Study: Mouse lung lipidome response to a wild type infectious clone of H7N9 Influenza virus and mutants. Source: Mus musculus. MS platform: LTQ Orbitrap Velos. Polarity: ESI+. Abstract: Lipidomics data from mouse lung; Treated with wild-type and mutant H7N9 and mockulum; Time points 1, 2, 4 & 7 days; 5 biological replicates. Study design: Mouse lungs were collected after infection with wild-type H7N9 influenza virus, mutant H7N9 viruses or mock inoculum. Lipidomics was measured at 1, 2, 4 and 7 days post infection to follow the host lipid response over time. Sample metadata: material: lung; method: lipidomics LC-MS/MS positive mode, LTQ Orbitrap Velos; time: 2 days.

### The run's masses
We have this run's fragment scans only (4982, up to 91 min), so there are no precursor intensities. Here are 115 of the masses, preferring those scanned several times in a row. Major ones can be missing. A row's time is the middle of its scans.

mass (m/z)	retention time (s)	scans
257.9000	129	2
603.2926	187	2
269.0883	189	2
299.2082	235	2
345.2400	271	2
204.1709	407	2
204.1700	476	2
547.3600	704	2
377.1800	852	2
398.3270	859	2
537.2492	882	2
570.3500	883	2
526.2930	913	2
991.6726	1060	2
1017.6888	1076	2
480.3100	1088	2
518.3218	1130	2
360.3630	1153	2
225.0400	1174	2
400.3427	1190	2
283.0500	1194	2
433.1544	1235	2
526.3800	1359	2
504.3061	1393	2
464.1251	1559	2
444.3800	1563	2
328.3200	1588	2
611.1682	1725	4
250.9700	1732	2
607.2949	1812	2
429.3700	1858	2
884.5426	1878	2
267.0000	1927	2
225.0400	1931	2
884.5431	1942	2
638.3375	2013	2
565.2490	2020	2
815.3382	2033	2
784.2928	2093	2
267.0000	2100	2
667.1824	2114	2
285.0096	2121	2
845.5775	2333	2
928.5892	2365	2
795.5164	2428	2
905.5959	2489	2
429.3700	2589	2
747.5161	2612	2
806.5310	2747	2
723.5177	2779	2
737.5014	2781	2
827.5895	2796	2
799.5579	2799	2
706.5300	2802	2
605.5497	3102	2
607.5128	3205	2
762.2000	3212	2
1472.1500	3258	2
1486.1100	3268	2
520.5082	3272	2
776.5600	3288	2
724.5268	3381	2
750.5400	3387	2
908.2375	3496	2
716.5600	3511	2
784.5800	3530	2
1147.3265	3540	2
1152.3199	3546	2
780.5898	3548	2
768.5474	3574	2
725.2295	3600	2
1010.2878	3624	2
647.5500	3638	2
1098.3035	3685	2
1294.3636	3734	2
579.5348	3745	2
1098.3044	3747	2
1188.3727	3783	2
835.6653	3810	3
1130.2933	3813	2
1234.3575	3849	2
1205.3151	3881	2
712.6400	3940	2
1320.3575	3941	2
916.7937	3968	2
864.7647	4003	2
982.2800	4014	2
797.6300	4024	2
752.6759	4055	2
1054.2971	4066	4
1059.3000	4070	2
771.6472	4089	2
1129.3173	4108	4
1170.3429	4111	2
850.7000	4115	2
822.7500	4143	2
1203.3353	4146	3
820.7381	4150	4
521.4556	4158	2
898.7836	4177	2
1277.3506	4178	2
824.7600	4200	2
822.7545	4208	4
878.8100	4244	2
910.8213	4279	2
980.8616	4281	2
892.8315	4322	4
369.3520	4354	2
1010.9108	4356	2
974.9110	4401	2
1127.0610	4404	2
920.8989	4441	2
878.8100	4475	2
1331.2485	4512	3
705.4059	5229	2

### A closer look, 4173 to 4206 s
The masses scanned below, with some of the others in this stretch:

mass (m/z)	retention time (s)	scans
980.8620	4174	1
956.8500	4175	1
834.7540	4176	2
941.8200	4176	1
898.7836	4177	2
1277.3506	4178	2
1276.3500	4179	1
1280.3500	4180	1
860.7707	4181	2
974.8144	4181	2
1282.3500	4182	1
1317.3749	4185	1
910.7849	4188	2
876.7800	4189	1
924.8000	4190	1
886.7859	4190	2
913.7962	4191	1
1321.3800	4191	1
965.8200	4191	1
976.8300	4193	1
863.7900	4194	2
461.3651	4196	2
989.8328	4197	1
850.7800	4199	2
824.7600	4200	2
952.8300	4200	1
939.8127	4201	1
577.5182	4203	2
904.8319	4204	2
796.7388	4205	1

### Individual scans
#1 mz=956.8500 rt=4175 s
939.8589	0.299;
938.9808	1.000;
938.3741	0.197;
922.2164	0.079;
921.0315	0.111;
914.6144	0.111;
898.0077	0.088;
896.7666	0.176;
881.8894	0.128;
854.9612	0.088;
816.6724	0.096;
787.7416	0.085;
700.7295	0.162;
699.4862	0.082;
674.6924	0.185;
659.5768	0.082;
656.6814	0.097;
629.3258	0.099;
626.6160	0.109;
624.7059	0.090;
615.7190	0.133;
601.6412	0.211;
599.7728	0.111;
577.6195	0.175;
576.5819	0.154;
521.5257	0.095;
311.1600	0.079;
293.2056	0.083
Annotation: Best ion formula, uncertain: C57H114NO9+.

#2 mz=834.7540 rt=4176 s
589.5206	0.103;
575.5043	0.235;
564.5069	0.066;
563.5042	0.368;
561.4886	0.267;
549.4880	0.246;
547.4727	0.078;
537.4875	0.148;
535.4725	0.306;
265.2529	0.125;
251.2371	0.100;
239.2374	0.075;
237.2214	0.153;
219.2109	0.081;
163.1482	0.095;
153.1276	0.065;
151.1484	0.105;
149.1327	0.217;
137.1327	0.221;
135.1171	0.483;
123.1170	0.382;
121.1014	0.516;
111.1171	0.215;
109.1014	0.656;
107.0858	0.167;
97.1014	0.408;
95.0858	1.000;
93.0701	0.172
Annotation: Lipid: TG 49:2 (C52H96O6, [M+NH4]+).
Annotated peaks: 589.5206: C38H69O4+; 575.5043: C37H67O4+; 563.5042: C36H67O4+; 561.4886: C36H65O4+; 549.4880: C35H65O4+; 547.4727: C35H63O4+; 537.4875: C34H65O4+; 535.4725: C34H63O4+; 265.2529: C18H33O+; 251.2371: C17H31O+; 239.2374: C16H31O+; 237.2214: C16H29O+; 219.2109: C16H27+; 163.1482: C12H19+; 153.1276: C10H17O+; 151.1484: C11H19+; 149.1327: C11H17+; 137.1327: C10H17+; 135.1171: C10H15+; 123.1170: C9H15+; 121.1014: C9H13+; 111.1171: C8H15+; 109.1014: C8H13+; 107.0858: C8H11+; 97.1014: C7H13+; 95.0858: C7H11+; 93.0701: C7H9+

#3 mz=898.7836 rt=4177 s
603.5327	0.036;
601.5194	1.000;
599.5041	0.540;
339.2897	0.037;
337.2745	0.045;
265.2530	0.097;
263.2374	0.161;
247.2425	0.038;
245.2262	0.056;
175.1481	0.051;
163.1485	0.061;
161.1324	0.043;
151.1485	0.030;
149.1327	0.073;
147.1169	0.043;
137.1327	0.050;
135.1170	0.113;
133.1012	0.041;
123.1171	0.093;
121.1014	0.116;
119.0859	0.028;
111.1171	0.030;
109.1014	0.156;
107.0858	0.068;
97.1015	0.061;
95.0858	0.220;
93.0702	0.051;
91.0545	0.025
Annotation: Lipid: TG 54:5 (C57H100O6, [M+NH4]+).
Annotated peaks: 601.5194: C39H69O4+; 599.5041: C39H67O4+; 337.2745: C21H37O3+; 265.2530: C18H33O+; 263.2374: C18H31O+; 245.2262: C18H29+; 175.1481: C13H19+; 163.1485: C12H19+; 161.1324: C12H17+; 149.1327: C11H17+; 147.1169: C11H15+; 137.1327: C10H17+; 135.1170: C10H15+; 133.1012: C10H13+; 123.1171: C9H15+; 121.1014: C9H13+; 109.1014: C8H13+; 107.0858: C8H11+; 97.1015: C7H13+; 95.0858: C7H11+; 93.0702: C7H9+

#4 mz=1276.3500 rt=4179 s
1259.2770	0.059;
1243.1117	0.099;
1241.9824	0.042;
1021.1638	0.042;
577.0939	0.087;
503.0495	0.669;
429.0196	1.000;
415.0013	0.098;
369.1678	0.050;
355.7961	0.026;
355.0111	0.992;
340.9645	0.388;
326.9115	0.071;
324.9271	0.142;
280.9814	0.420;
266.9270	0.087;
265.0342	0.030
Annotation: Reads as siloxane background ion. A better scan would help confirm this.

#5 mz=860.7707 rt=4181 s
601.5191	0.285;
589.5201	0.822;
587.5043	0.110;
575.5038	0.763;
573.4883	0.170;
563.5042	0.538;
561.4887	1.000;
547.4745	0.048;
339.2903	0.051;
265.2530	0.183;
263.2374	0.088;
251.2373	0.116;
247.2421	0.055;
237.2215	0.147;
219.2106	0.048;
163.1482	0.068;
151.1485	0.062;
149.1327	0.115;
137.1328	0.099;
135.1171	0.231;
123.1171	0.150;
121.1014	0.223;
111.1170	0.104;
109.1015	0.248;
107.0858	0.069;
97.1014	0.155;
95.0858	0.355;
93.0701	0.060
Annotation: Level 3: TG 51:3 | C54H98O6 | [M+NH4]+.
Annotated peaks: 601.5191: C39H69O4+; 589.5201: C38H69O4+; 587.5043: C38H67O4+; 575.5038: C37H67O4+; 573.4883: C37H65O4+; 563.5042: C36H67O4+; 561.4887: C36H65O4+; 547.4745: C35H63O4+; 339.2903: C21H39O3+; 265.2530: C18H33O+; 263.2374: C18H31O+; 251.2373: C17H31O+; 247.2421: C18H31+; 237.2215: C16H29O+; 219.2106: C16H27+; 163.1482: C12H19+; 151.1485: C11H19+; 149.1327: C11H17+; 137.1328: C10H17+; 135.1171: C10H15+; 123.1171: C9H15+; 121.1014: C9H13+; 111.1170: C8H15+; 109.1015: C8H13+; 107.0858: C8H11+; 97.1014: C7H13+; 95.0858: C7H11+; 93.0701: C7H9+

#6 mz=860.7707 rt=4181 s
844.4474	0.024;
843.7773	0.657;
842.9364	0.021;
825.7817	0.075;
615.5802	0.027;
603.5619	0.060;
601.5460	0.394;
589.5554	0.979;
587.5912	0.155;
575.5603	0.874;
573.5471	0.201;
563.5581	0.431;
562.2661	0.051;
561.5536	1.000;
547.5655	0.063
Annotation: Best ion formula, uncertain: C54H102NO6+. A better scan would help confirm this.

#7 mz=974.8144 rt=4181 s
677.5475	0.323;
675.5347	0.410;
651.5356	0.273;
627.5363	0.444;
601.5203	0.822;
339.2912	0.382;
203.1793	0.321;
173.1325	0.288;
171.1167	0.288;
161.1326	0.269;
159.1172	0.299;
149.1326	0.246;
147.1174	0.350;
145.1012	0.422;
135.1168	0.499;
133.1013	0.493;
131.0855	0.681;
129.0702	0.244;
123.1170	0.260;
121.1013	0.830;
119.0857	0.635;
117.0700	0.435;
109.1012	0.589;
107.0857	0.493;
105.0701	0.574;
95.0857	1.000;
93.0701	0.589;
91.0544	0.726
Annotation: [M+NH4]+ of TG 60:9, C63H104O6 (rule-based lipid annotation).
Annotated peaks: 675.5347: C45H71O4+; 651.5356: C43H71O4+; 627.5363: C41H71O4+; 601.5203: C39H69O4+; 339.2912: C21H39O3+; 203.1793: C15H23+; 173.1325: C13H17+; 171.1167: C13H15+; 161.1326: C12H17+; 159.1172: C12H15+; 149.1326: C11H17+; 147.1174: C11H15+; 145.1012: C11H13+; 135.1168: C10H15+; 133.1013: C10H13+; 131.0855: C10H11+; 129.0702: C10H9+; 123.1170: C9H15+; 121.1013: C9H13+; 119.0857: C9H11+; 117.0700: C9H9+; 109.1012: C8H13+; 107.0857: C8H11+; 105.0701: C8H9+; 95.0857: C7H11+; 93.0701: C7H9+; 91.0544: C7H7+

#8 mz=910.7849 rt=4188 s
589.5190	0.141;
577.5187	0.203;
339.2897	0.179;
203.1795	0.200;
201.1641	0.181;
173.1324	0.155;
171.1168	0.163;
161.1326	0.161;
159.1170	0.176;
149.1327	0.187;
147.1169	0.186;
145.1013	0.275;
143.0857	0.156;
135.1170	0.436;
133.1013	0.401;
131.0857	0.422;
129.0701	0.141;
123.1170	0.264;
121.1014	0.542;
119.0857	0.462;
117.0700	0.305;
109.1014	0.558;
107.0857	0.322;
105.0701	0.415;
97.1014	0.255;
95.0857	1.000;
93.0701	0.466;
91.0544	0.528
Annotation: Likely formula C58H100O6 ([M+NH4]+, ion C58H104NO6+).
Annotated peaks: 589.5190: C38H69O4+; 577.5187: C37H69O4+; 339.2897: C21H39O3+; 203.1795: C15H23+; 201.1641: C15H21+; 173.1324: C13H17+; 171.1168: C13H15+; 161.1326: C12H17+; 159.1170: C12H15+; 149.1327: C11H17+; 147.1169: C11H15+; 145.1013: C11H13+; 143.0857: C11H11+; 135.1170: C10H15+; 133.1013: C10H13+; 131.0857: C10H11+; 129.0701: C10H9+; 123.1170: C9H15+; 121.1014: C9H13+; 119.0857: C9H11+; 117.0700: C9H9+; 109.1014: C8H13+; 107.0857: C8H11+; 105.0701: C8H9+; 97.1014: C7H13+; 95.0857: C7H11+; 93.0701: C7H9+; 91.0544: C7H7+

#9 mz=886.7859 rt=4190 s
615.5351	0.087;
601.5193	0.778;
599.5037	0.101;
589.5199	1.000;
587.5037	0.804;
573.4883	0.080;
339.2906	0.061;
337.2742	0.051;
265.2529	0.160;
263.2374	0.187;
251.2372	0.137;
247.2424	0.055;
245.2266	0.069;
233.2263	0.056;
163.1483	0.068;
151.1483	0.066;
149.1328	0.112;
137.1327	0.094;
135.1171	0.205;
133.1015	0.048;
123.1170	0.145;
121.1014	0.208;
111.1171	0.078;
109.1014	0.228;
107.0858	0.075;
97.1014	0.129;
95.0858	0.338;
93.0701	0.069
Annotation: triacylglycerol; TG 53:4; C56H100O6; [M+NH4]+.
Annotated peaks: 615.5351: C40H71O4+; 601.5193: C39H69O4+; 599.5037: C39H67O4+; 589.5199: C38H69O4+; 587.5037: C38H67O4+; 573.4883: C37H65O4+; 339.2906: C21H39O3+; 337.2742: C21H37O3+; 265.2529: C18H33O+; 263.2374: C18H31O+; 251.2372: C17H31O+; 247.2424: C18H31+; 245.2266: C18H29+; 233.2263: C17H29+; 163.1483: C12H19+; 151.1483: C11H19+; 149.1328: C11H17+; 137.1327: C10H17+; 135.1171: C10H15+; 133.1015: C10H13+; 123.1170: C9H15+; 121.1014: C9H13+; 111.1171: C8H15+; 109.1014: C8H13+; 107.0858: C8H11+; 97.1014: C7H13+; 95.0858: C7H11+; 93.0701: C7H9+

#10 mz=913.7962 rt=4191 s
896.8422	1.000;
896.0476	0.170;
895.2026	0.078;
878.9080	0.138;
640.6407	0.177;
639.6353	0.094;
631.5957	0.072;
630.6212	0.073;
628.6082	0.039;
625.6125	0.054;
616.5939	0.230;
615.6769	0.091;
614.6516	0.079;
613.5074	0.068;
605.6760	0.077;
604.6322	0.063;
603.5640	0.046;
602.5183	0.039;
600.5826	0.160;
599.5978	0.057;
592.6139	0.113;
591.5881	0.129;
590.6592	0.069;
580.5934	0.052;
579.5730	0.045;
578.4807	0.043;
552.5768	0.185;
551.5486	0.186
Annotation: Best ion formula, uncertain: C57H105N2O6+. Another ion of the same compound would help confirm this.

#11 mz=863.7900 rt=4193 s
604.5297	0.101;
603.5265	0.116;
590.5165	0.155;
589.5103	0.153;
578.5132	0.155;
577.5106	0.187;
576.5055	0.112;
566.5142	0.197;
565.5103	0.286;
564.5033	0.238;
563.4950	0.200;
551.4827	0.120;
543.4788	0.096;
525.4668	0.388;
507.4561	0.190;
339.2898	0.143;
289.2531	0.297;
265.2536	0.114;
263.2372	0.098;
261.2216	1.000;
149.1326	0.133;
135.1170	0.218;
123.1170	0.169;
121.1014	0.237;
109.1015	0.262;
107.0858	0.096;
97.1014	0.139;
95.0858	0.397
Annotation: Low-mass fragments fit 149.1326 C11H17+, 135.1170 C10H15+, 123.1170 C9H15+, 121.1014 C9H13+, 109.1015 C8H13+, 107.0858 C8H11+, 97.1014 C7H13+, 95.0858 C7H11+. Formula: undetermined. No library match.

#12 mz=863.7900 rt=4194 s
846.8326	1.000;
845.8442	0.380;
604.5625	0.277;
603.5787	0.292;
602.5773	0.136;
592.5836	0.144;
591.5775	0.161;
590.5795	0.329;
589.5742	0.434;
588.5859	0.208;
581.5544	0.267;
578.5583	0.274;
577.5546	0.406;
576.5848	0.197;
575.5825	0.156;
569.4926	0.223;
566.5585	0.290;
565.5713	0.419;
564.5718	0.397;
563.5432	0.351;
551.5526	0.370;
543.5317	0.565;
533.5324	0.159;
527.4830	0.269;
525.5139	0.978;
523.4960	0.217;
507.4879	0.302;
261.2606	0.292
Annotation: Best ion formula, uncertain: C54H104NO6+. What was isolated is the M+1 isotope of that ion.

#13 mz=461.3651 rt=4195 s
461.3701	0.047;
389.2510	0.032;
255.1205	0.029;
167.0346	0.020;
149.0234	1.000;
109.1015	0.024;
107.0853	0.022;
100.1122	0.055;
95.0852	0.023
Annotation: Likely formula C29H48O4 ([M+H]+, ion C29H49O4+). Class: Benzene and substituted derivatives.
Annotated peaks: 149.0234: C8H5O3+
Ranked candidates for C29H48O4 [M+H]+: 1-O-decyl 2-O-undecyl benzene-1,2-dicarboxylate, CCCCCCCCCCCOC(=O)c1ccccc1C(=O)OCCCCCCCCCC 16%; 2-henicosoxycarbonylbenzoic acid, CCCCCCCCCCCCCCCCCCCCCOC(=O)c1ccccc1C(=O)O 10%; 2-O-heptan-2-yl 1-O-tetradecyl benzene-1,2-dicarboxylate, CCCCCCCCCCCCCCOC(=O)c1ccccc1C(=O)OC(C)CCCCC 3%; none of these 71%

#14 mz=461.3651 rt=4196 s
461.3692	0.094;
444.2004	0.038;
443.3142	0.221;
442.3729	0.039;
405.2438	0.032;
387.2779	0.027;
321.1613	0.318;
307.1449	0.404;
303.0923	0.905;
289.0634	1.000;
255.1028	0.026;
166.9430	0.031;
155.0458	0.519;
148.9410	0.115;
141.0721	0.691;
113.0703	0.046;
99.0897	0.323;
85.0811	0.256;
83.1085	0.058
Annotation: The ion is C29H49O4+. A better scan would help confirm this. Much of the strong signal is not assigned to this ion.

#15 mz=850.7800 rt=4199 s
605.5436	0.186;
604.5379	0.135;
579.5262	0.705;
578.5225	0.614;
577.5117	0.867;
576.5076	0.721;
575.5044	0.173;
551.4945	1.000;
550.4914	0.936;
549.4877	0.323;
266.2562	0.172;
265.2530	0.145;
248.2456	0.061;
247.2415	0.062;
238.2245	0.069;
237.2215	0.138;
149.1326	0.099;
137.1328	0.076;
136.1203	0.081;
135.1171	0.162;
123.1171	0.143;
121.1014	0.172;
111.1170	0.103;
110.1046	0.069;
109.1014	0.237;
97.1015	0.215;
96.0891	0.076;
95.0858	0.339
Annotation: Best ion formula, uncertain: C53H102NO6+. What was isolated is the M+2 isotope of that ion.

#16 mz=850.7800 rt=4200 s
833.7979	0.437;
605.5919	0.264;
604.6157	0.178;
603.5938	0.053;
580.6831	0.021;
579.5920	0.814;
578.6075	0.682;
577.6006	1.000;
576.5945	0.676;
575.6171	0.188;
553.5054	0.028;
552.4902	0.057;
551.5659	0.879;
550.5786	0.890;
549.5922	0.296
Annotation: Best ion formula, uncertain: C53H102NO6+. What was isolated is the M+2 isotope of that ion.

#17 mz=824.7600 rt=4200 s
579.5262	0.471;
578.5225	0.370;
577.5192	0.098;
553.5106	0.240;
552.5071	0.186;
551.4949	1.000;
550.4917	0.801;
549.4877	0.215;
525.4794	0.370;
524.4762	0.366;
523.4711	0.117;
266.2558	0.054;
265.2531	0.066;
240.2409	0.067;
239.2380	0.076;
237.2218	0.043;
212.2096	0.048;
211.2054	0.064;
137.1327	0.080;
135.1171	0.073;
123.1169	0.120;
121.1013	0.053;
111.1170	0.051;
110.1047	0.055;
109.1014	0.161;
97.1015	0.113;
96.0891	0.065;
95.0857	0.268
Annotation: Low-mass fragments fit 137.1327 C10H17+, 135.1171 C10H15+, 123.1169 C9H15+, 121.1013 C9H13+, 111.1170 C8H15+, 109.1014 C8H13+, 97.1015 C7H13+, 95.0857 C7H11+. Formula: undetermined. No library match.

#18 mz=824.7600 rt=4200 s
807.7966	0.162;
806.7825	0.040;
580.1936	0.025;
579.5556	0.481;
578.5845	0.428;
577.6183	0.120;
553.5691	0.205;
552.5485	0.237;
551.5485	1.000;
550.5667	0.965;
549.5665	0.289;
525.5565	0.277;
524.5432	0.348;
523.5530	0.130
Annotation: Best ion formula, uncertain: C51H100NO6+. What was isolated is the M+2 isotope of that ion.

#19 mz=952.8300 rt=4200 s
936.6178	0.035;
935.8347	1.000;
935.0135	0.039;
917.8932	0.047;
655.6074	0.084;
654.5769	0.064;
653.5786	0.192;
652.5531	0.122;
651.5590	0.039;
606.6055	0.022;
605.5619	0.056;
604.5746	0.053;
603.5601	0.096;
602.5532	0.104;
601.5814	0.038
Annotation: Best ion formula, uncertain: C61H110NO6+. A better scan would help confirm this.
Annotated peaks: 935.8347: C61H109NO5+•; 653.5786: C43H75NO3+•; 652.5531: C39H74NO6+; 602.5532: C39H72NO3+

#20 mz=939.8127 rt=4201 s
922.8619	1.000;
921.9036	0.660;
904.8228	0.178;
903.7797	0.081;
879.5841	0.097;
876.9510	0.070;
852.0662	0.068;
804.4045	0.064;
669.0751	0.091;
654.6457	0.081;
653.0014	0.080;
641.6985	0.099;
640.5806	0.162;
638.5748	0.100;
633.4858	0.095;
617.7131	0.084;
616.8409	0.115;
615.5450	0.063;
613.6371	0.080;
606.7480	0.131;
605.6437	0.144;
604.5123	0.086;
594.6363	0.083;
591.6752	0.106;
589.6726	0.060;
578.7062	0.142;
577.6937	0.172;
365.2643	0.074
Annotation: Best ion formula, uncertain: C59H107N2O6+. Another ion of the same compound would help confirm this.

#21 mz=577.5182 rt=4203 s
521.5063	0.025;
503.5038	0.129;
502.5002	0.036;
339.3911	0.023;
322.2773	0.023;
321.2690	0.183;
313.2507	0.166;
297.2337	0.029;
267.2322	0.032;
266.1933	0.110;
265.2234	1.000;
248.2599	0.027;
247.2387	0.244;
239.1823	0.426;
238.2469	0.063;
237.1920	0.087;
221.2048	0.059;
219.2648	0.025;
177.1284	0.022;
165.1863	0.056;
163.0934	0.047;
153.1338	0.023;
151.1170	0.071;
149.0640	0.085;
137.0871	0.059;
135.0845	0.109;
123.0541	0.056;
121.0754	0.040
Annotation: The ion is C37H69O4+. A better scan would help confirm this.

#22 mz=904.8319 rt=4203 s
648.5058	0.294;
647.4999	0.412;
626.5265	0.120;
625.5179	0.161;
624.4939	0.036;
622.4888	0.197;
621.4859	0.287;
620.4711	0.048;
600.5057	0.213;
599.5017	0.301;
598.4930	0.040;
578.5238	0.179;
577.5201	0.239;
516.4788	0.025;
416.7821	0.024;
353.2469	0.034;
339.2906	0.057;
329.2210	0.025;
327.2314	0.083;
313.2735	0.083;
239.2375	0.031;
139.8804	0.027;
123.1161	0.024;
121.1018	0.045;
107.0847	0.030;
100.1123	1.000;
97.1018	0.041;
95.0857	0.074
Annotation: The ion is C57H110NO6+.

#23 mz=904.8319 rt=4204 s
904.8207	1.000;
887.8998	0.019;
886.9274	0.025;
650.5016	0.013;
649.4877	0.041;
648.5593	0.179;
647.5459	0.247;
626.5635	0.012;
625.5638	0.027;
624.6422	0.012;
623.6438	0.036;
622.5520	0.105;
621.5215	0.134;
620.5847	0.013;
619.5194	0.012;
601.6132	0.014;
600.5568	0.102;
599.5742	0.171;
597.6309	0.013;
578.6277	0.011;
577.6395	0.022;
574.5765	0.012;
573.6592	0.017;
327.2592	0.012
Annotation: Best ion formula, uncertain: C57H110NO6+.
Annotated peaks: 648.5593: C40H74NO5+; 647.5459: C40H73NO5+•; 600.5568: C36H74NO5+; 599.5742: C41H75O2+

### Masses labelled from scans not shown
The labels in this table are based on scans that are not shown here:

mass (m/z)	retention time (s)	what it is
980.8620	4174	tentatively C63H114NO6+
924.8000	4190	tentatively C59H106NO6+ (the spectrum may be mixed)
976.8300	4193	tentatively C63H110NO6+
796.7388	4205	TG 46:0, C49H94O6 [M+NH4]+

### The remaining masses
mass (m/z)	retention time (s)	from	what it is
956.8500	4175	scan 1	tentatively C57H114NO9+
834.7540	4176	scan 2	TG 49:2, C52H96O6 [M+NH4]+
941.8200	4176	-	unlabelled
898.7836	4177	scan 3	TG 54:5, C57H100O6 [M+NH4]+
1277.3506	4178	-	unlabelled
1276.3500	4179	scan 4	probably a siloxane background ion
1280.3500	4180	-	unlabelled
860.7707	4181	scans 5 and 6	TG 51:3, C54H98O6 [M+NH4]+
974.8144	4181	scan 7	TG 60:9, C63H104O6 [M+NH4]+
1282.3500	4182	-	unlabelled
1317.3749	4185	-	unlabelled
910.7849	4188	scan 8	probably C58H100O6 [M+NH4]+
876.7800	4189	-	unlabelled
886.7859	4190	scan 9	TG 53:4, C56H100O6 [M+NH4]+
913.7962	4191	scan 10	tentatively C57H105N2O6+
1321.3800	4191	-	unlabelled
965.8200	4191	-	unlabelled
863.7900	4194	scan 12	perhaps an isotope peak of C54H104NO6+
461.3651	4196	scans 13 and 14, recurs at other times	probably C29H48O4 [M+H]+ (perhaps background, or a peak's tail)
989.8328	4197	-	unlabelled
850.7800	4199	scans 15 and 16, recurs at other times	perhaps an isotope peak of C53H102NO6+ (perhaps background, or a peak's tail)
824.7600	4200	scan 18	perhaps an isotope peak of C51H100NO6+
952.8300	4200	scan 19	tentatively C61H110NO6+
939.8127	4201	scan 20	tentatively C59H107N2O6+
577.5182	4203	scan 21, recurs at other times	probably C37H69O4+ (perhaps background, or a peak's tail)
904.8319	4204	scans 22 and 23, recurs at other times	probably C57H110NO6+ (perhaps background, or a peak's tail)